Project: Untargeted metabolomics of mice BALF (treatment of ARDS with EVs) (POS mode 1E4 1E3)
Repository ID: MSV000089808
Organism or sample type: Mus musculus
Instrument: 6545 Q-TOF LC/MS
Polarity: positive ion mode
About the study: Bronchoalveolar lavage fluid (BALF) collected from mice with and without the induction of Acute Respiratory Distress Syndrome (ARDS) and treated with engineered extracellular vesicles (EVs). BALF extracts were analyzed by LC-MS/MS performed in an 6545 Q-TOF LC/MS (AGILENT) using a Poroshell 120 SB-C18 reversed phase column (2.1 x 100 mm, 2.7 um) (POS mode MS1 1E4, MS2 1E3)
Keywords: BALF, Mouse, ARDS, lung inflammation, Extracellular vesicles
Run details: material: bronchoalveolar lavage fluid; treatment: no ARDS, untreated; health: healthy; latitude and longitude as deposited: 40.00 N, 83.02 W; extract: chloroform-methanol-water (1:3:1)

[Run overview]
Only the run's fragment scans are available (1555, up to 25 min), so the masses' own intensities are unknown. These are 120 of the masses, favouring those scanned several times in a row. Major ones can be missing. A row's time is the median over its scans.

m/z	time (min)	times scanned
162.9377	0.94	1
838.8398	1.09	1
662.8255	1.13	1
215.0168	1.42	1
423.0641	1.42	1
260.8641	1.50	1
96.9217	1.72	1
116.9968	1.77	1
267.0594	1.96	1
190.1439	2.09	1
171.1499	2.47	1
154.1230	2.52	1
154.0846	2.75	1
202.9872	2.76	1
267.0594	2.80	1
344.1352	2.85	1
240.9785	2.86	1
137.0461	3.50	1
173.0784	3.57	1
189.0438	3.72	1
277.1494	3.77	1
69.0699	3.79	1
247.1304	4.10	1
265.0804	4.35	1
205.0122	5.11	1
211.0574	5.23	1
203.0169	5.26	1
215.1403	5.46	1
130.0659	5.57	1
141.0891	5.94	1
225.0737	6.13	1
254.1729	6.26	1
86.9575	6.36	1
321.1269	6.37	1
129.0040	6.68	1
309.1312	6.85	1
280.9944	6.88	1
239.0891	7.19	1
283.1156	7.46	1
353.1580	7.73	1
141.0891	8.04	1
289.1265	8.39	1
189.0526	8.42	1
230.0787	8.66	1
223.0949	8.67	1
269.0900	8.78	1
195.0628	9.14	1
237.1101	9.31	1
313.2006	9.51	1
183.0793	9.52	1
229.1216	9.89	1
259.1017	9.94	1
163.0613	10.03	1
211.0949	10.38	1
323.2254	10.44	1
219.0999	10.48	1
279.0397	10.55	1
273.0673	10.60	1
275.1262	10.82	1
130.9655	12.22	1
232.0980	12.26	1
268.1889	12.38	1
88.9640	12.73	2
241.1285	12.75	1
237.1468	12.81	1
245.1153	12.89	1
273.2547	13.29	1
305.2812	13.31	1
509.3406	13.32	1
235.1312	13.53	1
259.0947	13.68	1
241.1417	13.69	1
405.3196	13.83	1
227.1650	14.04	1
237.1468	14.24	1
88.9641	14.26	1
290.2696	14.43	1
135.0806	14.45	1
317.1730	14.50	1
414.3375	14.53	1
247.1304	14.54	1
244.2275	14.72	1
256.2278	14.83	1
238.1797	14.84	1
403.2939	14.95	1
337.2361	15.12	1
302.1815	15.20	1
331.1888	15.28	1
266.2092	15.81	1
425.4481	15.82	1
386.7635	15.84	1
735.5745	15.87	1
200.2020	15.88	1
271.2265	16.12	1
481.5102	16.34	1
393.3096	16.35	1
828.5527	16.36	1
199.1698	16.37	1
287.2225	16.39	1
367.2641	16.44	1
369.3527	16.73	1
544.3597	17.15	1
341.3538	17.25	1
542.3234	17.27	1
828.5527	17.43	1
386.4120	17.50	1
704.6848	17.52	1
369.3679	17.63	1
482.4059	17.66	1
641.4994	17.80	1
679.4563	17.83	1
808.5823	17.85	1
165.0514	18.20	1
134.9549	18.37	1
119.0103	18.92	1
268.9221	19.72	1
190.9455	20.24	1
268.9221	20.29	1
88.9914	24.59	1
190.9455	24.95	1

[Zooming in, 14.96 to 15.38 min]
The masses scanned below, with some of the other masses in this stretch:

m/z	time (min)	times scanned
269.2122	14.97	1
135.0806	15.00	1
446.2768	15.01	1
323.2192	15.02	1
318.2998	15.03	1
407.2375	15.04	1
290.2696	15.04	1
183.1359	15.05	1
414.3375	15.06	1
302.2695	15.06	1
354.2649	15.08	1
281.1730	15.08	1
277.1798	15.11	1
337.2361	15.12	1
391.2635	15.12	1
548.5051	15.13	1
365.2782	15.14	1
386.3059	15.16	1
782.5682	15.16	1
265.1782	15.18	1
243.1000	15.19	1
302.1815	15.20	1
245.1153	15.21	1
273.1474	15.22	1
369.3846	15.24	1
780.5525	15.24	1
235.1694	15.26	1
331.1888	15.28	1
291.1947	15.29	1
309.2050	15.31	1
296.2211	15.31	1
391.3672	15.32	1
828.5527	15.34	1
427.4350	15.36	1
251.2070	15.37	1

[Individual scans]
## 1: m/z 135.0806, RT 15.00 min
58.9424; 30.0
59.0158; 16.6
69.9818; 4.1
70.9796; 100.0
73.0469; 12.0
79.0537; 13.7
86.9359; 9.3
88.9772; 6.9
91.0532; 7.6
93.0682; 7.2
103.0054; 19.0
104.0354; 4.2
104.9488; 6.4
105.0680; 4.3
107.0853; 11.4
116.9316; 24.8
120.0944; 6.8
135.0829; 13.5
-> Best ion formula, uncertain: C9H11O+. Some main peaks are unassigned, so the spectrum may be mixed.

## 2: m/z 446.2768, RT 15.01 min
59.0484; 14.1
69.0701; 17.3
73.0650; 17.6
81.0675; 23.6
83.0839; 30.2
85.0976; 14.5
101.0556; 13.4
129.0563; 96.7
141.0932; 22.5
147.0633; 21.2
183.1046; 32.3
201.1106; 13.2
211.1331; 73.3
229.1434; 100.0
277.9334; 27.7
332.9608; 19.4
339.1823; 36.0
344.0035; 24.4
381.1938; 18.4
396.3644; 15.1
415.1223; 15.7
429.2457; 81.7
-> Best ion formula, uncertain: C22H40NO8+.

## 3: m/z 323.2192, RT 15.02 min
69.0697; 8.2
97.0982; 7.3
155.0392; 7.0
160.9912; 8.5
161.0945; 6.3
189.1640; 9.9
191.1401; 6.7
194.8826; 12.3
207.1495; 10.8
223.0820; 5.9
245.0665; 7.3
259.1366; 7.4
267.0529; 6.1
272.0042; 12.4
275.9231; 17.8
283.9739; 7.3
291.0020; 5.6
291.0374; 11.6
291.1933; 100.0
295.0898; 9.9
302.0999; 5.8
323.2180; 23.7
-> Losses from the precursor: CH4O to 291.1933.

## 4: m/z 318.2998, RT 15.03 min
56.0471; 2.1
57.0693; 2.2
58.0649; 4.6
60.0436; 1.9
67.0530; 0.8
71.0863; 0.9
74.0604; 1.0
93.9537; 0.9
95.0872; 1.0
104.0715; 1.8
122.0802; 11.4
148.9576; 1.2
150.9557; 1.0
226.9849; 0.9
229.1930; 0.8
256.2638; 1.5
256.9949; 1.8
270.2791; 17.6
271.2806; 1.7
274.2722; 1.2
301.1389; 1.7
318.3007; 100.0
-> Best ion formula, uncertain: C18H40NO3+. This scan alone may not settle the call.
Assigned peaks:
  57.0693 C4H9+
  58.0649 C3H8N+
  60.0436 C2H6NO+
  71.0863 C5H11+
  74.0604 C3H8NO+
  104.0715 C4H10NO2+
  256.2638 C16H34NO+ loss of C2H6O2
  270.2791 C17H36NO+ loss of CH4O2
  318.3007 precursor

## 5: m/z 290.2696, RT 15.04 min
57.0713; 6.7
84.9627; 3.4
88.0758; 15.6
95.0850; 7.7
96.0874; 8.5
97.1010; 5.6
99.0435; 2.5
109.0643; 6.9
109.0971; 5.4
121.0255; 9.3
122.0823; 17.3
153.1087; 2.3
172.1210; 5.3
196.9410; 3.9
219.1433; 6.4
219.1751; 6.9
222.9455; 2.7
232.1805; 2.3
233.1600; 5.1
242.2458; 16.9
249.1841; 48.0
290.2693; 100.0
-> Best ion formula, uncertain: C16H36NO3+. This scan alone may not settle the call.

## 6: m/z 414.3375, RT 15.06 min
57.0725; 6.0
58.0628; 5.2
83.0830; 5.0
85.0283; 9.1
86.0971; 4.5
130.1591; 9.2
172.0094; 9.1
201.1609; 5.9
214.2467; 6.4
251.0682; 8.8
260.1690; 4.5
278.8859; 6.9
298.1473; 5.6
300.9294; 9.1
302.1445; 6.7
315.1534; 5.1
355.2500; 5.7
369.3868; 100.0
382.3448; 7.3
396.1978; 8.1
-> No confident match or formula.

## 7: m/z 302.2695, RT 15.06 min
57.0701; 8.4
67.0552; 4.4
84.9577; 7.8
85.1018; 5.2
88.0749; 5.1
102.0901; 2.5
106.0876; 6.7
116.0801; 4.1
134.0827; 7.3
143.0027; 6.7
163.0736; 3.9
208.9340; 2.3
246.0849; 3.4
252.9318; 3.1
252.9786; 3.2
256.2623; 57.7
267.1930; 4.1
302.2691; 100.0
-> Ion formula C17H36NO3+; adduct and structure open. This scan alone may not settle the call.

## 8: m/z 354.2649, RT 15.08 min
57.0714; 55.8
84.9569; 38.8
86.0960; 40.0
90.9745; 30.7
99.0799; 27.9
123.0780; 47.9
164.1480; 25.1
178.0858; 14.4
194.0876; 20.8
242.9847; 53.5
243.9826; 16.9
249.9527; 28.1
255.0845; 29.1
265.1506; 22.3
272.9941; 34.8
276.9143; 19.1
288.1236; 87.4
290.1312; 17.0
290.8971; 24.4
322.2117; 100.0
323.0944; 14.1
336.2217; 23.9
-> Best ion formula, uncertain: C20H36NO4+. Some main peaks are unassigned, so the spectrum may be mixed.

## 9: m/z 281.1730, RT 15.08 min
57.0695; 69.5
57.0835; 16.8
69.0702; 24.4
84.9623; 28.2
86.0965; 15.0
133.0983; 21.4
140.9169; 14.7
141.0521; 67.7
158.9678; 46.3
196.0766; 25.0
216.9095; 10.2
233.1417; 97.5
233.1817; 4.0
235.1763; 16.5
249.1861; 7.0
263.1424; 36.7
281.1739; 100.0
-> Unassigned.

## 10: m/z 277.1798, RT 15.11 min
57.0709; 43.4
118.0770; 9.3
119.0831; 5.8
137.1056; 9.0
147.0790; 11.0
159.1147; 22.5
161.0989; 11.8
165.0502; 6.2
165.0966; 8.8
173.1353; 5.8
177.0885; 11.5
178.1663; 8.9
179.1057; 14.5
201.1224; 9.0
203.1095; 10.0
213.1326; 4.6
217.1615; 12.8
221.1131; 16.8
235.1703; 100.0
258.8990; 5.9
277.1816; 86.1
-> Best ion formula, uncertain: C17H25O3+. This scan alone may not settle the call.
Assigned peaks:
  57.0709 C4H9+
  235.1703 C15H23O2+ loss of C2H2O
  277.1816 precursor

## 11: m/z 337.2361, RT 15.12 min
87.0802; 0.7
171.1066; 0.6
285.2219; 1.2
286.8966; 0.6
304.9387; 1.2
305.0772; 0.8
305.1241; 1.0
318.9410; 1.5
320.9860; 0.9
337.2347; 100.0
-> Ion formula C18H34NaO4+; adduct and structure open. This ion alone may not settle the call.

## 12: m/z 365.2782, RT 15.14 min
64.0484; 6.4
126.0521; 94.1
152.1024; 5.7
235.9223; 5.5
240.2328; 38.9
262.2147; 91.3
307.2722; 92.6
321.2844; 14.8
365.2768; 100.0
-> [M+Na]+ of C19H38N2O3: Lauramidopropyl betaine, CCCCCCCCCCCC(=O)NCCC[N+](C)(C)CC(=O)[O-], or an isomer much like it.
Assigned peaks:
  126.0521 C4H9NNaO2+
  240.2328 C15H30NO+
  262.2147 C15H29NNaO+
  307.2722 C17H36N2NaO+ loss of C2H2O2
  365.2768 precursor

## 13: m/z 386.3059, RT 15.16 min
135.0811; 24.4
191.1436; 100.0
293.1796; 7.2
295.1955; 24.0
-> Tentatively 2,2'-Methylenebis(6-tert-butyl-4-ethylphenol), CCc1cc(Cc2cc(CC)cc(C(C)(C)C)c2O)c(O)c(C(C)(C)C)c1 (C25H36O2, [M+NH4]+). This scan alone may not settle the call.
Structure candidates for C25H36O2 [M+NH4]+, most likely first:
  2,2'-Methylenebis(6-tert-butyl-4-ethylphenol), CCc1cc(Cc2cc(CC)cc(C(C)(C)C)c2O)c(O)c(C(C)(C)C)c1: 50%
  Cc1cc(C(C)(C)C)c(O)c(C)c1Cc1c(C)cc(C(C)(C)C)c(O)c1C: 14%
  none of these: 36%
Assigned peaks:
  135.0811 C9H11O+
  191.1436 C13H19O+

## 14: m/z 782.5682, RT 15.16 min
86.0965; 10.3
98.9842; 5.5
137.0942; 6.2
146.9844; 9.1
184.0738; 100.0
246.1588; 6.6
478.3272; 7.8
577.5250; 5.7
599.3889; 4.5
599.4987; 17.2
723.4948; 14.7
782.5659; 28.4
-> Best ion formula, uncertain: C42H82NNaO8P+. Class: Glycerophospholipids.
Assigned peaks:
  86.0965 C5H12N+
  137.0942 C7H14NaO+
  146.9844 C4H4O4P+
  478.3272 C22H50NNaO6P+
  723.4948 C39H73NaO8P+ loss of C3H9N
  782.5659 precursor

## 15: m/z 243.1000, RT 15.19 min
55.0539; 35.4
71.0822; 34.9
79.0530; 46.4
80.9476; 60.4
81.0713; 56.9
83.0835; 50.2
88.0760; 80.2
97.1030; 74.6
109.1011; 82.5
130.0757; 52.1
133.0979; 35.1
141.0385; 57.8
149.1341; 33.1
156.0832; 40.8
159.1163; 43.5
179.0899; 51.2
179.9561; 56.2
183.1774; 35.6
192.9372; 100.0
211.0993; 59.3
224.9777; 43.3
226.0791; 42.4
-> Unassigned.

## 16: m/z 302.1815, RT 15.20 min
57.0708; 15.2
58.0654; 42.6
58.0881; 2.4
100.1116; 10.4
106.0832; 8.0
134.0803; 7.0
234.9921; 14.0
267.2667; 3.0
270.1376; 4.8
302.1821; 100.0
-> No confident match or formula.

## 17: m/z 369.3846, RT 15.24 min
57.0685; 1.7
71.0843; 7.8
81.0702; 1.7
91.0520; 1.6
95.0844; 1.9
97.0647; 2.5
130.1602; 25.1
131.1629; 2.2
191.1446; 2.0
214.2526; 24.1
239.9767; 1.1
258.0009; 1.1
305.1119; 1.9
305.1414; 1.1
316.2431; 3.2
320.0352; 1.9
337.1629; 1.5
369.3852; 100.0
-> Ion formula C23H49N2O+; adduct and structure open. This scan alone may not settle the call.
Structure candidates for C23H48N2O [M+H]+, most likely first:
  Stearamidopropyl dimethylamine, CCCCCCCCCCCCCCCCCC(=O)NCCCN(C)C: 6%
  1-octyl-3-tetradecylurea, CCCCCCCCCCCCCCNC(=O)NCCCCCCCC: 4%
  none of these: 90%
Assigned peaks:
  81.0702 C6H9+
  97.0647 C6H9O+
  130.1602 C8H20N+
  214.2526 C14H32N+
  369.3852 precursor

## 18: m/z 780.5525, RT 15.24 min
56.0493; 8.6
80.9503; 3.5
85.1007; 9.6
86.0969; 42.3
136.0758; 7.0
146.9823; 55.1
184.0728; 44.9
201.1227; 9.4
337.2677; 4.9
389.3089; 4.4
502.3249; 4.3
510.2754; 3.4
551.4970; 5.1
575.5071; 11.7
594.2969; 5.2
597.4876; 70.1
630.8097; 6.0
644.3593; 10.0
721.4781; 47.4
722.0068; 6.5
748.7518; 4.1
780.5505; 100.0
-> C42H80NNaO8P+; most likely C42H80NO8P as [M+Na]+. No structure assigned.
Assigned peaks:
  56.0493 C3H6N+
  85.1007 C6H13+
  86.0969 C5H12N+
  136.0758 C8H10NO+
  146.9823 C2H5NaO4P+
  575.5071 C40H65NO+•
  721.4781 C39H71NaO8P+ loss of C3H9N
  780.5505 precursor

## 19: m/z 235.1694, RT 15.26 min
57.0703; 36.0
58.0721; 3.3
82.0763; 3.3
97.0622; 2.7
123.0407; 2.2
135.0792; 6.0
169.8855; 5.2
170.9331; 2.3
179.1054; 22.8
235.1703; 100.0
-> C15H23O2+; most likely C15H22O2 as [M+H]+. No structure assigned. This scan alone may not settle the call.
Structure candidates for C15H22O2 [M+H]+, most likely first:
  3,5-Ditert-butyl-4-hydroxybenzaldehyde, CC(C)(C)c1cc(C=O)cc(C(C)(C)C)c1O: 30%
  Petasol, C=C(C)C1CC2(C)C(=CC1=O)CCC(O)C2C: 30%
  3,5-Di-tert-butylsalicylaldehyde, CC(C)(C)c1cc(C=O)c(O)c(C(C)(C)C)c1: 5%
  none of these: 35%
Assigned peaks:
  57.0703 C4H9+
  235.1703 precursor

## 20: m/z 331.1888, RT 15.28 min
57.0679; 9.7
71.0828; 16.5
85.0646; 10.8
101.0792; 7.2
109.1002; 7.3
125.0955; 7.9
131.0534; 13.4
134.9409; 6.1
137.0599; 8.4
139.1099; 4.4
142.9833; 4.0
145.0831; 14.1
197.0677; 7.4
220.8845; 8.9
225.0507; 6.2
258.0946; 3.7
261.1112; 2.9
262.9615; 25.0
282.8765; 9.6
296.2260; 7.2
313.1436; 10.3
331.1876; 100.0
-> Best ion formula, uncertain: C18H28NaO4+.

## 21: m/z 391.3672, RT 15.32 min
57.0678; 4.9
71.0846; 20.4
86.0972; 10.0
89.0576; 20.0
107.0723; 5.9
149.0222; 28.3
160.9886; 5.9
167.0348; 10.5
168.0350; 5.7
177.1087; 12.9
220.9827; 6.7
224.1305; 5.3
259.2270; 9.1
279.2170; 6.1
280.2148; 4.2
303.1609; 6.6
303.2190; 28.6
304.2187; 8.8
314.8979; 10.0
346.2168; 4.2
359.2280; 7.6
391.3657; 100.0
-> Ion formula C23H48N2NaO+; adduct and structure open. This ion alone may not settle the call.

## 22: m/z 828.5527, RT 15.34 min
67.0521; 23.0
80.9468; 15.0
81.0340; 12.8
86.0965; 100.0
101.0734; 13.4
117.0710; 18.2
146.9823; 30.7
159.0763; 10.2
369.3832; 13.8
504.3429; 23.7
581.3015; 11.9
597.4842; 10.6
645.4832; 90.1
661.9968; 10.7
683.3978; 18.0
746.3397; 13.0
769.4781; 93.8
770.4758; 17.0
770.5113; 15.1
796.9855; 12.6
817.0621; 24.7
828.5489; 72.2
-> C46H80NNaO8P+; most likely C46H80NO8P as [M+Na]+. No structure assigned. Class: Glycerophospholipids.
Assigned peaks:
  81.0340 C5H5O+
  86.0965 C5H12N+
  117.0710 C9H9+
  146.9823 C2H5NaO4P+
  504.3429 C24H52NNaO6P+
  769.4781 C43H71NaO8P+ loss of C3H9N
  770.4758 C42H70NNaO8P+ loss of C4H10
  828.5489 precursor

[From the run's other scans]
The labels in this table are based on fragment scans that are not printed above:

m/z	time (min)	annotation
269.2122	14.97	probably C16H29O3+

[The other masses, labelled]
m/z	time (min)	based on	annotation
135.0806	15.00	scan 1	tentatively C9H11O+ (the spectrum may be mixed)
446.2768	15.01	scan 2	tentatively C22H40NO8+
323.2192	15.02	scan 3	unknown
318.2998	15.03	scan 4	tentatively C18H40NO3+
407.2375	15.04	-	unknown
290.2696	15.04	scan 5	tentatively C16H36NO3+
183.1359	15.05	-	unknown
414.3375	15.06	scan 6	unknown
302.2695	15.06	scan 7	probably C17H36NO3+
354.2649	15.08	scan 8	tentatively C20H36NO4+ (the spectrum may be mixed)
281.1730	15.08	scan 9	unknown
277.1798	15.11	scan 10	tentatively C17H25O3+
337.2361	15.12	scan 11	probably C18H34NaO4+
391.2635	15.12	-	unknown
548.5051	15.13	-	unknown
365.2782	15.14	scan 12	Lauramidopropyl betaine or an isomer, C19H38N2O3 [M+Na]+, usually a lab contaminant
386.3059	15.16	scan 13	tentatively 2,2'-Methylenebis(6-tert-butyl-4-ethylphenol), C25H36O2 [M+NH4]+, usually a lab contaminant
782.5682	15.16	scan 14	tentatively C42H82NNaO8P+
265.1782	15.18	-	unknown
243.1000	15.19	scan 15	unknown
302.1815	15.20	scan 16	unknown
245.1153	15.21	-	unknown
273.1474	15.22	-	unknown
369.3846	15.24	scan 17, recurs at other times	probably C23H49N2O+ (perhaps background, or a peak's tail)
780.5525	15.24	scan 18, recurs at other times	probably C42H80NO8P [M+Na]+ (perhaps background, or a peak's tail)
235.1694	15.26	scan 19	probably C15H22O2 [M+H]+
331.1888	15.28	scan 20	tentatively C18H28NaO4+
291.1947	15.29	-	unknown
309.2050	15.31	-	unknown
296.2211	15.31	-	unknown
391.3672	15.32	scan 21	probably C23H48N2NaO+
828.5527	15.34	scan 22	probably C46H80NO8P [M+Na]+
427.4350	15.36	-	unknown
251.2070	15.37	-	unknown